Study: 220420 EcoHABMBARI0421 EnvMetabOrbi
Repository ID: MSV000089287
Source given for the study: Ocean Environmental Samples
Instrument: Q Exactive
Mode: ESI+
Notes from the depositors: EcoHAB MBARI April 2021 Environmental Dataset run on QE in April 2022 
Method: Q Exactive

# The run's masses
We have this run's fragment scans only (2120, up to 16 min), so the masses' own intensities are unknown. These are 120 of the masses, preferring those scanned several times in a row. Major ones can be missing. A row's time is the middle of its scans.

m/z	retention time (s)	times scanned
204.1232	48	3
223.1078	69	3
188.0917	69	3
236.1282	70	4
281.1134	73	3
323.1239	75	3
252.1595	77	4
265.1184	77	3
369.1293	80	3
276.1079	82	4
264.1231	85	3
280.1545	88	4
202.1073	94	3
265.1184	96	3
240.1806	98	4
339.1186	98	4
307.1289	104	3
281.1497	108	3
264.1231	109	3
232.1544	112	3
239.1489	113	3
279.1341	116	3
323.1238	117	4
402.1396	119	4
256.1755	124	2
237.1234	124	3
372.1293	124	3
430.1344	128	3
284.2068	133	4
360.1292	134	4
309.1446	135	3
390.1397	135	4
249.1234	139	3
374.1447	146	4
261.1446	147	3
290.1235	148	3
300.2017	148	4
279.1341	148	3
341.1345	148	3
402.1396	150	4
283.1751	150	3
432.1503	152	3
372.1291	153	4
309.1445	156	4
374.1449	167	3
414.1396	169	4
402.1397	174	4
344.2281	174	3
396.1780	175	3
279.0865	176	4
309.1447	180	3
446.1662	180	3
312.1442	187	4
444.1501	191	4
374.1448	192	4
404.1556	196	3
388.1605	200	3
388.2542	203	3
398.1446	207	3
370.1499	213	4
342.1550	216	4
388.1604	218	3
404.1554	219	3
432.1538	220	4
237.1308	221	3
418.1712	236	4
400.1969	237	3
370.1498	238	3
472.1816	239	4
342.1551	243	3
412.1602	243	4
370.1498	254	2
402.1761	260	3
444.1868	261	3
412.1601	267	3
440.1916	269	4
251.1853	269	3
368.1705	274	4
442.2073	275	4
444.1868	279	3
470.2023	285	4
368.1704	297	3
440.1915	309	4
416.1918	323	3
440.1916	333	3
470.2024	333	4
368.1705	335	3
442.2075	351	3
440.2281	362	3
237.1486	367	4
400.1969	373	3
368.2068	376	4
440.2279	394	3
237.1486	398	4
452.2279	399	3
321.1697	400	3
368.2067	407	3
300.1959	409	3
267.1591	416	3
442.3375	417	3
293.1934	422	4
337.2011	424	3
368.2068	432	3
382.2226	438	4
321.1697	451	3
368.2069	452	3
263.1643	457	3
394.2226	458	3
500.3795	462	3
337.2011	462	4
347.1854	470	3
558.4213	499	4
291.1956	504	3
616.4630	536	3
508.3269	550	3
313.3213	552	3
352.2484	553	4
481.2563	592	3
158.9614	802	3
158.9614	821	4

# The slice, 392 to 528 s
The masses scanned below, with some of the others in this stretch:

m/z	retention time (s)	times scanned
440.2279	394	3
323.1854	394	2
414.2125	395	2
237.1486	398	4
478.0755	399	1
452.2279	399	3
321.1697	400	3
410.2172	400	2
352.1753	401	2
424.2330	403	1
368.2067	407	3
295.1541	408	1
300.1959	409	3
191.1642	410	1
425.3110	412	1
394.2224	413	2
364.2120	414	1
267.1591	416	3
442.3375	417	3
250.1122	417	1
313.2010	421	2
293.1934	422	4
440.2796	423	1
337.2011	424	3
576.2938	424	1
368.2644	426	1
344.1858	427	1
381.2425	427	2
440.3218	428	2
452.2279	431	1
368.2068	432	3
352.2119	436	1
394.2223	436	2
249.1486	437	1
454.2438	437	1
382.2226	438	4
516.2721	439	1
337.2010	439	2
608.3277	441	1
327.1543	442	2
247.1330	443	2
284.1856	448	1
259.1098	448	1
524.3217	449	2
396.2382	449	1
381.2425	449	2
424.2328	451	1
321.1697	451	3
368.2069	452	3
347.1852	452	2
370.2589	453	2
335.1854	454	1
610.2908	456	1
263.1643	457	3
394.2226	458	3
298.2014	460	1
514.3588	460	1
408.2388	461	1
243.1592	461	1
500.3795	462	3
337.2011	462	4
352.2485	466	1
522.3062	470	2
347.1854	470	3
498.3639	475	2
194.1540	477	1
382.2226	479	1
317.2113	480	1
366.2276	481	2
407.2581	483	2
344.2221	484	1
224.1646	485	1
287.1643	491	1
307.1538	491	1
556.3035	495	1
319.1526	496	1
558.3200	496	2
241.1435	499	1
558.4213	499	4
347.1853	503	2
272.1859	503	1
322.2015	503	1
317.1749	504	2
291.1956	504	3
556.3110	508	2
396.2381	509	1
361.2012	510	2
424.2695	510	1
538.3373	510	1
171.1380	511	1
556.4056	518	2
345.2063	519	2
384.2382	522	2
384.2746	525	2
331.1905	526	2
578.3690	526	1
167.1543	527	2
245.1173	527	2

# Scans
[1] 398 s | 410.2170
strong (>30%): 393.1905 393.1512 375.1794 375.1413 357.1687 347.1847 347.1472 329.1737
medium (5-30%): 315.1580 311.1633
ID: Mass differences fit NH3 to 393.1905, H2O + NH3 to 375.1794. No confident formula. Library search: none.

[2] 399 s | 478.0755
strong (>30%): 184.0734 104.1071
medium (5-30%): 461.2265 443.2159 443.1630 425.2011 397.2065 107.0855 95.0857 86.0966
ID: Low-mass fragments fit 107.0855 C8H11+, 104.1071 C5H14NO+, 95.0857 C7H11+, 86.0966 C5H12N+. Possible markers: 104.1071 (choline). No confident formula. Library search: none.

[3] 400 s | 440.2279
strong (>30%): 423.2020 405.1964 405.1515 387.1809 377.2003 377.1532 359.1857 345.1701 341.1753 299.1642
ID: Ion C22H34NO8+, likely [M+NH4]+ of C22H30O8; structure open.
Peaks: 423.2020 = C22H31O8+; 387.1809 = C22H27O6+; 359.1857 = C21H27O5+; 345.1701 = C20H25O5+; 341.1753 = C21H25O4+; 299.1642 = C19H23O3+

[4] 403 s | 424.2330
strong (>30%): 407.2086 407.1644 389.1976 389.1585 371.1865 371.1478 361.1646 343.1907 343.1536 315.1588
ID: Ion C22H34NO7+, likely [M+NH4]+ of C22H30O7; structure open.
Peaks: 389.1976 = C22H29O6+; 371.1865 = C22H27O5+; 361.1646 = C20H25O6+; 343.1907 = C21H27O4+; 343.1536 = C20H23O5+; 315.1588 = C19H23O4+

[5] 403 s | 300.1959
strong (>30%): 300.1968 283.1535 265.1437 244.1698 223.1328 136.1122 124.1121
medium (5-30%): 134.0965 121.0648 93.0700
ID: Ion formula C19H26NO2+; adduct and structure open. This scan alone may not settle the call.
Peaks: 300.1968 = C19H26NO2+ precursor; 244.1698 = C16H22NO+; 136.1122 = C9H14N+; 134.0965 = C9H12N+; 124.1121 = C8H14N+; 121.0648 = C8H9O+; 93.0700 = C7H9+

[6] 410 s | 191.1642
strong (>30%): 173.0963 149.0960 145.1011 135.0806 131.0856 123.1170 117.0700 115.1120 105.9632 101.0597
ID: Ion C10H23O3+, likely [M+H]+ of C10H22O3; structure open. Some main peaks are unassigned, so the spectrum may be mixed.

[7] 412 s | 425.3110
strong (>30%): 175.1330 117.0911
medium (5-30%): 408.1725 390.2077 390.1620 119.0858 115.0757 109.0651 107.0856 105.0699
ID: [M+H]+ of C21H44O8; probably PPG (7), CC(O)COC(C)COC(C)COC(C)COC(C)COC(C)COC(C)CO or a near isomer.
Structure candidates for C21H44O8 [M+H]+, most likely first: 0.32 PPG (7), CC(O)COC(C)COC(C)COC(C)COC(C)COC(C)COC(C)CO; 0.68 other
Peaks: 175.1330 = C9H19O3+; 119.0858 = C9H11+; 117.0911 = C6H13O2+; 115.0757 = C6H11O2+; 109.0651 = C7H9O+; 107.0856 = C8H11+; 105.0699 = C8H9+

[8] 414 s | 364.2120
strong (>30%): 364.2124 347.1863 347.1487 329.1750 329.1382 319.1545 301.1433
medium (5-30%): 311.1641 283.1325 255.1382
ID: Ion C20H30NO5+, likely [M+NH4]+ of C20H26O5; structure open.
Peaks: 364.2124 = C20H30NO5+ precursor; 347.1863 = C20H27O5+; 329.1750 = C20H25O4+; 319.1545 = C18H23O5+; 311.1641 = C20H23O3+; 301.1433 = C18H21O4+; 283.1325 = C18H19O3+; 255.1382 = C17H19O2+

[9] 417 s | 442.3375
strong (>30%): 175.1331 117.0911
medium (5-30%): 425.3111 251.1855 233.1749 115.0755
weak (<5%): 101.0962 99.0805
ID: Comes out with scan 7, and together they fit one molecule, C21H44O8, as [M+H]+ there and [M+NH4]+ here. [M+NH4]+ of C21H44O8, probably PPG (7), CC(O)COC(C)COC(C)COC(C)COC(C)COC(C)COC(C)CO.
Structure candidates for C21H44O8 [M+NH4]+, most likely first: 0.76 PPG (7), CC(O)COC(C)COC(C)COC(C)COC(C)COC(C)COC(C)CO; 0.04 CC(O)COCC(C)OCC(C)OCC(C)OCC(C)OCC(C)OCC(C)O; 0.20 other
Peaks: 425.3111 = C21H45O8+; 251.1855 = C12H27O5+; 233.1749 = C12H25O4+; 175.1331 = C9H19O3+; 117.0911 = C6H13O2+; 115.0755 = C6H11O2+; 99.0805 = C6H11O+

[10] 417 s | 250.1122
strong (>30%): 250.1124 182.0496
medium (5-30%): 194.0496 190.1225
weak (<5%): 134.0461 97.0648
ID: [M+H]+ of C11H15N5S, probably N-(3-methylbut-2-enyl)-2-methylsulfanyl-7H-purin-6-amine, CSc1nc(NCC=C(C)C)c2[nH]cnc2n1.
Structure candidates for C11H15N5S [M+H]+, most likely first: 0.76 N-(3-methylbut-2-enyl)-2-methylsulfanyl-7H-purin-6-amine, CSc1nc(NCC=C(C)C)c2[nH]cnc2n1; 0.24 other
Peaks: 250.1124 = C11H16N5S+ precursor; 194.0496 = C7H8N5S+ from *CNc1nc(SC)nc2nc[nH]c12; 182.0496 = C6H8N5S+ from *Nc1nc(SC)nc2nc[nH]c12

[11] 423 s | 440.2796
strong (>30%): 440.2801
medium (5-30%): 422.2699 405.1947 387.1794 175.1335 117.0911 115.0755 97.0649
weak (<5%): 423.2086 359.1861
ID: Ion formula probably C27H38NO4+.
Peaks: 440.2801 = C27H38NO4+ precursor; 422.2699 = C27H36NO3+; 175.1335 = C9H19O3+; 117.0911 = C6H13O2+; 115.0755 = C6H11O2+; 97.0649 = C6H9O+

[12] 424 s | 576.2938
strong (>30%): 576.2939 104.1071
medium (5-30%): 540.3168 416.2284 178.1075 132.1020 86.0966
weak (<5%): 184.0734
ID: Mass differences fit HCl to 540.3168. Low-mass fragments fit 132.1020 C6H14NO2+, 104.1071 C5H14NO+, 86.0966 C5H12N+. Possible markers: 104.1071 (choline). No confident formula. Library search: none.

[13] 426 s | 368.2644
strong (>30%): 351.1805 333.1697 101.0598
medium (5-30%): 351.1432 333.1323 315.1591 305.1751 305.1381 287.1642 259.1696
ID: Ion C17H38NO7+, likely [M+NH4]+ of C17H34O7; structure open. Some main peaks are unassigned, so the spectrum may be mixed.

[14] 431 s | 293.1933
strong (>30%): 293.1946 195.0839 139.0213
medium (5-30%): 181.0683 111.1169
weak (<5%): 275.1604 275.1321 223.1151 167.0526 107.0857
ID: Ion formula C18H29OS+; adduct and structure open. This scan alone may not settle the call.
Peaks: 293.1946 = C18H29OS+ precursor; 223.1151 = C13H19OS+; 195.0839 = C11H15OS+; 181.0683 = C10H13OS+; 167.0526 = C9H11OS+; 139.0213 = C7H7OS+; 111.1169 = C8H15+

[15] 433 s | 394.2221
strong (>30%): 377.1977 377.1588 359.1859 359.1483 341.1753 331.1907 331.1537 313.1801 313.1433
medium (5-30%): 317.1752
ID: Ion C21H32NO6+, likely [M+NH4]+ of C21H28O6; structure open.
Peaks: 359.1859 = C21H27O5+; 341.1753 = C21H25O4+; 331.1907 = C20H27O4+; 331.1537 = C19H23O5+; 317.1752 = C19H25O4+; 313.1801 = C20H25O3+; 313.1433 = C19H21O4+

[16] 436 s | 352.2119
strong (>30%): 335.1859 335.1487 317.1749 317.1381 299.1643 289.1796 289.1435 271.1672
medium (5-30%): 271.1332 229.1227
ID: Ion C19H30NO5+, likely [M+NH4]+ of C19H26O5; structure open.
Peaks: 335.1859 = C19H27O5+; 317.1749 = C19H25O4+; 299.1643 = C19H23O3+; 289.1796 = C18H25O3+; 289.1435 = C17H21O4+; 271.1332 = C17H19O3+

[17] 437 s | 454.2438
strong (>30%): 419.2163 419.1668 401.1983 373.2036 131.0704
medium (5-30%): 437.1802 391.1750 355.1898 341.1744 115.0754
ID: Ion formula probably C23H36NO8+.
Peaks: 391.1750 = C21H27O7+; 355.1898 = C22H27O4+; 341.1744 = C21H25O4+; 131.0704 = C6H11O3+; 115.0754 = C6H11O2+

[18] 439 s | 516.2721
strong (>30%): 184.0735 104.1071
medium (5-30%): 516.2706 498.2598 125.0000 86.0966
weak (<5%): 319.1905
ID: Tentatively the lipid LPC 17:5;O (C25H42NO8P, [M+H]+).
Peaks: 516.2706 = C25H43NO8P+ precursor; 184.0735 = C5H15NO4P+; 125.0000 = C2H6O4P+; 104.1071 = C5H14NO+; 86.0966 = C5H12N+

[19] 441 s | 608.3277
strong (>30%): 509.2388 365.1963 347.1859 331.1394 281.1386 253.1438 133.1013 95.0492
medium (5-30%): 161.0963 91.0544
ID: Ion formula probably C28H50NO13+.
Peaks: 509.2388 = C26H37O10+; 331.1394 = C15H23O8+; 281.1386 = C15H21O5+; 253.1438 = C14H21O4+; 161.0963 = C11H13O+; 133.1013 = C10H13+; 95.0492 = C6H7O+; 91.0544 = C7H7+

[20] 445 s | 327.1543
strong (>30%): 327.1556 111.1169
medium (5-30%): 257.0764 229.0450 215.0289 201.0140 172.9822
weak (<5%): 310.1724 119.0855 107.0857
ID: Low-mass fragments fit 119.0855 C9H11+, 111.1169 C8H15+, 107.0857 C8H11+. No confident formula. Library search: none.

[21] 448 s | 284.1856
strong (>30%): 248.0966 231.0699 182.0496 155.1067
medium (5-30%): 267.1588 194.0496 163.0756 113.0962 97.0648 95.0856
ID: Ion C15H26NO4+, likely [M+NH4]+ of C15H22O4; structure open.

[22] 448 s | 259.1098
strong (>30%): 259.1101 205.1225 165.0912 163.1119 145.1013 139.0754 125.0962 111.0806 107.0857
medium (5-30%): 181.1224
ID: Tentative formulas, best first: C12H20O4P+, score 0.76; C13H20ClO3+, score 0.18. Top candidate: [M+H]+ of C12H19O4P. If C12H20O4P+: fragments: 163.1119 C11H15O+, 145.1013 C11H13+, 125.0962 C8H13O+, 111.0806 C7H11O+, 107.0857 C8H11+. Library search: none.

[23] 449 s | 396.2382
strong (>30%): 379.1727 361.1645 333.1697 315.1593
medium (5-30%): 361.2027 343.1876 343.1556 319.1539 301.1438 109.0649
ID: Ion C21H34NO6+, likely [M+NH4]+ of C21H30O6; structure open.
Peaks: 333.1697 = C19H25O5+; 319.1539 = C18H23O5+; 315.1593 = C19H23O4+; 301.1438 = C18H21O4+; 109.0649 = C7H9O+

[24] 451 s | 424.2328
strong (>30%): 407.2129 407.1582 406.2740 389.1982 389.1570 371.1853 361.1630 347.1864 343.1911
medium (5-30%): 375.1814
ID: Ion C22H34NO7+, likely [M+NH4]+ of C22H30O7; structure open.
Peaks: 375.1814 = C21H27O6+; 371.1853 = C22H27O5+; 347.1864 = C20H27O5+; 343.1911 = C21H27O4+

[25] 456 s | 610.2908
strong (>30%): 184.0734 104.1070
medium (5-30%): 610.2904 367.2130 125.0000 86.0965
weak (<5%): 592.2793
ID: Low-mass fragments fit 104.1070 C5H14NO+, 86.0965 C5H12N+. Possible markers: 104.1070 (choline). No confident formula. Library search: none.

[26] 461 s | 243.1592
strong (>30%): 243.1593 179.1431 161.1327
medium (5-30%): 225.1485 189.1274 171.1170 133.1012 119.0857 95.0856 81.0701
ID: Tentatively the lipid FA 13:2;O2 (C13H22O4, [M+H]+).
Peaks: 243.1593 = C13H23O4+ precursor; 225.1485 = C13H21O3+; 189.1274 = C13H17O+; 179.1431 = C12H19O+; 171.1170 = C13H15+; 161.1327 = C12H17+; 133.1012 = C10H13+; 119.0857 = C9H11+; 95.0856 = C7H11+; 81.0701 = C6H9+

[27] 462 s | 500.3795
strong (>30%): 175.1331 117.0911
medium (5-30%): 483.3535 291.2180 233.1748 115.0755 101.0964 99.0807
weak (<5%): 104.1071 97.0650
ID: [M+NH4]+ of C24H50O9, probably PPG (8), CC(O)COC(C)COC(C)COC(C)COC(C)COC(C)COC(C)COC(C)CO.
Structure candidates for C24H50O9 [M+NH4]+, most likely first: 0.76 PPG (8), CC(O)COC(C)COC(C)COC(C)COC(C)COC(C)COC(C)COC(C)CO; 0.05 OCCCOCCCOCCCOCCCOCCCOCCCOCCCOCCCO; 0.04 CC(O)COC(C)COC(C)COC(C)COCC(C)OCC(C)OCC(C)OCC(C)O; 0.15 other
Peaks: 483.3535 = C24H51O9+; 233.1748 = C12H25O4+; 175.1331 = C9H19O3+; 117.0911 = C6H13O2+; 115.0755 = C6H11O2+; 101.0964 = C6H13O+; 99.0807 = C6H11O+

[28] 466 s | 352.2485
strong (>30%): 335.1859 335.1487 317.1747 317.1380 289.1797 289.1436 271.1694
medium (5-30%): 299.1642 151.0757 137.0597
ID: Ion C20H34NO4+, likely [M+NH4]+ of C20H30O4; structure open. Some main peaks are unassigned, so the spectrum may be mixed.

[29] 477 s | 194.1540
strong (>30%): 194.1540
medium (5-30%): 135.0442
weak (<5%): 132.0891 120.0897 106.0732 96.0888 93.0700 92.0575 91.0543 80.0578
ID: Ion formula probably C12H20NO+.

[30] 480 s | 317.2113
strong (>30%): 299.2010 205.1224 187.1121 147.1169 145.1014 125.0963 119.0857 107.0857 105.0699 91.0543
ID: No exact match. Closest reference: FA 20:5;O ([M+H-H2O]+ 301.2162), shifted by +15.9949 (+O). Ion formula C20H29O3+. The scaffold is a hypothesis.
Peaks: 299.2010 = C20H27O2+; 187.1121 = C13H15O+; 147.1169 = C11H15+; 145.1014 = C11H13+; 125.0963 = C8H13O+; 119.0857 = C9H11+; 107.0857 = C8H11+; 105.0699 = C8H9+; 91.0543 = C7H7+

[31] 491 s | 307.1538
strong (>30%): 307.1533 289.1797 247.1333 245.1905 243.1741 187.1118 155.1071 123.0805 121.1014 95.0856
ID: Ion formula C17H23O5+; adduct and structure open.
Peaks: 307.1533 = C17H23O5+ precursor; 247.1333 = C15H19O3+; 187.1118 = C13H15O+; 155.1071 = C9H15O2+; 123.0805 = C8H11O+; 121.1014 = C9H13+; 95.0856 = C7H11+

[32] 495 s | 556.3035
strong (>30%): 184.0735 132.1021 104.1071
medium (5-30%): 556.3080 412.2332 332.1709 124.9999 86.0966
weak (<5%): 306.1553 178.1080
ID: Ion formula C28H47NO8P+; adduct and structure open. Likely class: Glycerophospholipids.
Peaks: 556.3080 = C28H47NO8P+ precursor; 184.0735 = C5H15NO4P+; 132.1021 = C6H14NO2+; 124.9999 = C2H6O4P+; 104.1071 = C5H14NO+; 86.0966 = C5H12N+

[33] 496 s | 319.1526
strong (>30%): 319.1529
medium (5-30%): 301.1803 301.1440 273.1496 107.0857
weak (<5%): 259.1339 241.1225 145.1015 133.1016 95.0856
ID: Ion formula C18H23O5+; adduct and structure open.
Peaks: 319.1529 = C18H23O5+ precursor; 301.1440 = C18H21O4+; 273.1496 = C17H21O3+; 259.1339 = C16H19O3+; 241.1225 = C16H17O2+; 145.1015 = C11H13+; 133.1016 = C10H13+; 107.0857 = C8H11+; 95.0856 = C7H11+

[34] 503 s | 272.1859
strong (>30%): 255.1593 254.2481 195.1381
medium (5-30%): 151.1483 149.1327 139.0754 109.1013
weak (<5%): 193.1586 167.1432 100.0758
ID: Ion C14H26NO4+, likely [M+NH4]+ of C14H22O4; structure open.
Structure candidates for C14H22O4 [M+NH4]+, most likely first: 0.16 CCC1(C(C)C)OC(=O)C(=C(C)OC(C)=O)C1C; 0.06 CC(C)(C)CC(C)(C)C1=CC(=O)OC1CC(=O)O; 0.05 CCC1(CC)OC(=O)C(=C(C)OC(C)=O)C1(C)C; 0.73 other
Peaks: 255.1593 = C14H23O4+; 195.1381 = C12H19O2+; 151.1483 = C11H19+; 149.1327 = C11H17+; 139.0754 = C8H11O2+; 109.1013 = C8H13+

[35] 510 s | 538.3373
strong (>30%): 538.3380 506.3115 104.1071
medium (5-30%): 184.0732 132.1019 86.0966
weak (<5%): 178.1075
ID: Ion formula probably C29H48NO8+.
Peaks: 538.3380 = C29H48NO8+ precursor; 506.3115 = C28H44NO7+; 178.1075 = C7H16NO4+; 132.1019 = C6H14NO2+; 104.1071 = C5H14NO+; 86.0966 = C5H12N+

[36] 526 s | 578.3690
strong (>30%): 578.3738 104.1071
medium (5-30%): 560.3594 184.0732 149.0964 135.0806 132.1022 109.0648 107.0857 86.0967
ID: Ion formula probably C32H52NO8+.
Peaks: 578.3738 = C32H52NO8+ precursor; 560.3594 = C32H50NO7+; 149.0964 = C10H13O+; 135.0806 = C9H11O+; 132.1022 = C6H14NO2+; 109.0648 = C7H9O+; 107.0857 = C8H11+; 104.1071 = C5H14NO+; 86.0967 = C5H12N+

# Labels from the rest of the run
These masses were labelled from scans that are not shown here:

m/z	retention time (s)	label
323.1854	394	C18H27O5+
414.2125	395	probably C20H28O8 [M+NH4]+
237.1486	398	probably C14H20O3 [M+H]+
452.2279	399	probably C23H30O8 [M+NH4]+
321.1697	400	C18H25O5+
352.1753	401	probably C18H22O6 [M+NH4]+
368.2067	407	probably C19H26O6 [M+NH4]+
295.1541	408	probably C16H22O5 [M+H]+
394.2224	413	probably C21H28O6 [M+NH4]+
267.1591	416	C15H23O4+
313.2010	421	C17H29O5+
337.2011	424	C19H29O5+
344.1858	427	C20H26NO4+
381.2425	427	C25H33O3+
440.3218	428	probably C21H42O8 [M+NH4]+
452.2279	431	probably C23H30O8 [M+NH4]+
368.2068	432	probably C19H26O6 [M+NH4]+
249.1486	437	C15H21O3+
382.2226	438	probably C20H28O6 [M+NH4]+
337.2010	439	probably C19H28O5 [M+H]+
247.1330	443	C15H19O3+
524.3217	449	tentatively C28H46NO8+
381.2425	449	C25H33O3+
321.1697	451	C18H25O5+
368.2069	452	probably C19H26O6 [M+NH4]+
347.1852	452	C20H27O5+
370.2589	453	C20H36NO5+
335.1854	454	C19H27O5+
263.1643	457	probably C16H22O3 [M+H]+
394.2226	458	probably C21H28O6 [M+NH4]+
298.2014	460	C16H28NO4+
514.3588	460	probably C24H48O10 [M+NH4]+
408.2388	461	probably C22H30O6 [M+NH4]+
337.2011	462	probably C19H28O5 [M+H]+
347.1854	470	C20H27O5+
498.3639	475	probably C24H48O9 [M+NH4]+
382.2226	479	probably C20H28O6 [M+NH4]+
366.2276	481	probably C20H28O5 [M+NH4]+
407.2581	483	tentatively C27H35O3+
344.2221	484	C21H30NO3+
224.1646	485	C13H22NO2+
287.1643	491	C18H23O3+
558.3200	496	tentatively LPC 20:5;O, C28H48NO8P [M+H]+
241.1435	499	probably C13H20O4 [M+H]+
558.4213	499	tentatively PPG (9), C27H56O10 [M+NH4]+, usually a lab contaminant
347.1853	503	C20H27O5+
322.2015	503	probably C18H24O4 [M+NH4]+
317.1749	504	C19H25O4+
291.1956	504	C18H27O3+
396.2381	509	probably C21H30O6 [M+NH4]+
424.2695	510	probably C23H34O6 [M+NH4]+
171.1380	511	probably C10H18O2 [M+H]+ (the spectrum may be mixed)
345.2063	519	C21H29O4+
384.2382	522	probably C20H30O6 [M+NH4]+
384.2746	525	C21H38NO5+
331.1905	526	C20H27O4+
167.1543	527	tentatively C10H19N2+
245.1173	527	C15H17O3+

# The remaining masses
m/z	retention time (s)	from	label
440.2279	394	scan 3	probably C22H30O8 [M+NH4]+
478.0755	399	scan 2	unassigned
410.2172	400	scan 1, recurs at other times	unassigned (perhaps background, or a peak's tail)
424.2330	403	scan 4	probably C22H30O7 [M+NH4]+
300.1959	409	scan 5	probably C19H26NO2+
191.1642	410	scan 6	probably C10H22O3 [M+H]+ (the spectrum may be mixed)
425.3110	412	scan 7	likely PPG (7) or an isomer, C21H44O8 [M+H]+, usually a lab contaminant
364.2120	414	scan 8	probably C20H26O5 [M+NH4]+
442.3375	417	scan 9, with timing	probably [M+NH4]+ of the molecule that gives 425.3110 (likely PPG (7) or an isomer), usually a lab contaminant
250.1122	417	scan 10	likely N-(3-methylbut-2-enyl)-2-methylsulfanyl-7H-purin-6-amine, C11H15N5S [M+H]+
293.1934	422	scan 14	probably C18H29OS+
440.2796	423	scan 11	tentatively C27H38NO4+
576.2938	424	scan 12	unassigned
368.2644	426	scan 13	probably C17H34O7 [M+NH4]+ (the spectrum may be mixed)
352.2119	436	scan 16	probably C19H26O5 [M+NH4]+
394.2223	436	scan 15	probably C21H28O6 [M+NH4]+
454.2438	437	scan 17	tentatively C23H36NO8+
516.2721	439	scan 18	tentatively LPC 17:5;O, C25H42NO8P [M+H]+
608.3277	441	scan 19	tentatively C28H50NO13+
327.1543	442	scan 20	unassigned
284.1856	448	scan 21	probably C15H22O4 [M+NH4]+
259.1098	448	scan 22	unassigned
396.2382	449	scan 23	probably C21H30O6 [M+NH4]+
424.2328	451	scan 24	probably C22H30O7 [M+NH4]+
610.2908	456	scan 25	unassigned
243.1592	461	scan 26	tentatively FA 13:2;O2, C13H22O4 [M+H]+
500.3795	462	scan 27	likely PPG (8), C24H50O9 [M+NH4]+, usually a lab contaminant
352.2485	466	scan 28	probably C20H30O4 [M+NH4]+ (the spectrum may be mixed)
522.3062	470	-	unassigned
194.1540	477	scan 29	tentatively C12H20NO+
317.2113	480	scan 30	C20H29O3+
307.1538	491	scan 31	C17H23O5+
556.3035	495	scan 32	C28H47NO8P+
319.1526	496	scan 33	C18H23O5+
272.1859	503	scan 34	probably C14H22O4 [M+NH4]+
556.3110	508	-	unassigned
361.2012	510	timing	probably [M+H-H2O]+ of the molecule that gives 396.2381 (C21H30O6)
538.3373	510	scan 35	tentatively C29H48NO8+
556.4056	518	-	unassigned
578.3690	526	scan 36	tentatively C32H52NO8+

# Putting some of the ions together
- At 412 s, 2 masses probably come from one molecule, likely PPG (7) or an isomer (C21H44O8), usually a lab contaminant: 425.3110 [M+H]+ and 442.3375 [M+NH4]+.
- At 509 s, 2 masses probably come from one molecule, C21H30O6: 396.2381 [M+NH4]+ and 361.2012 [M+H-H2O]+.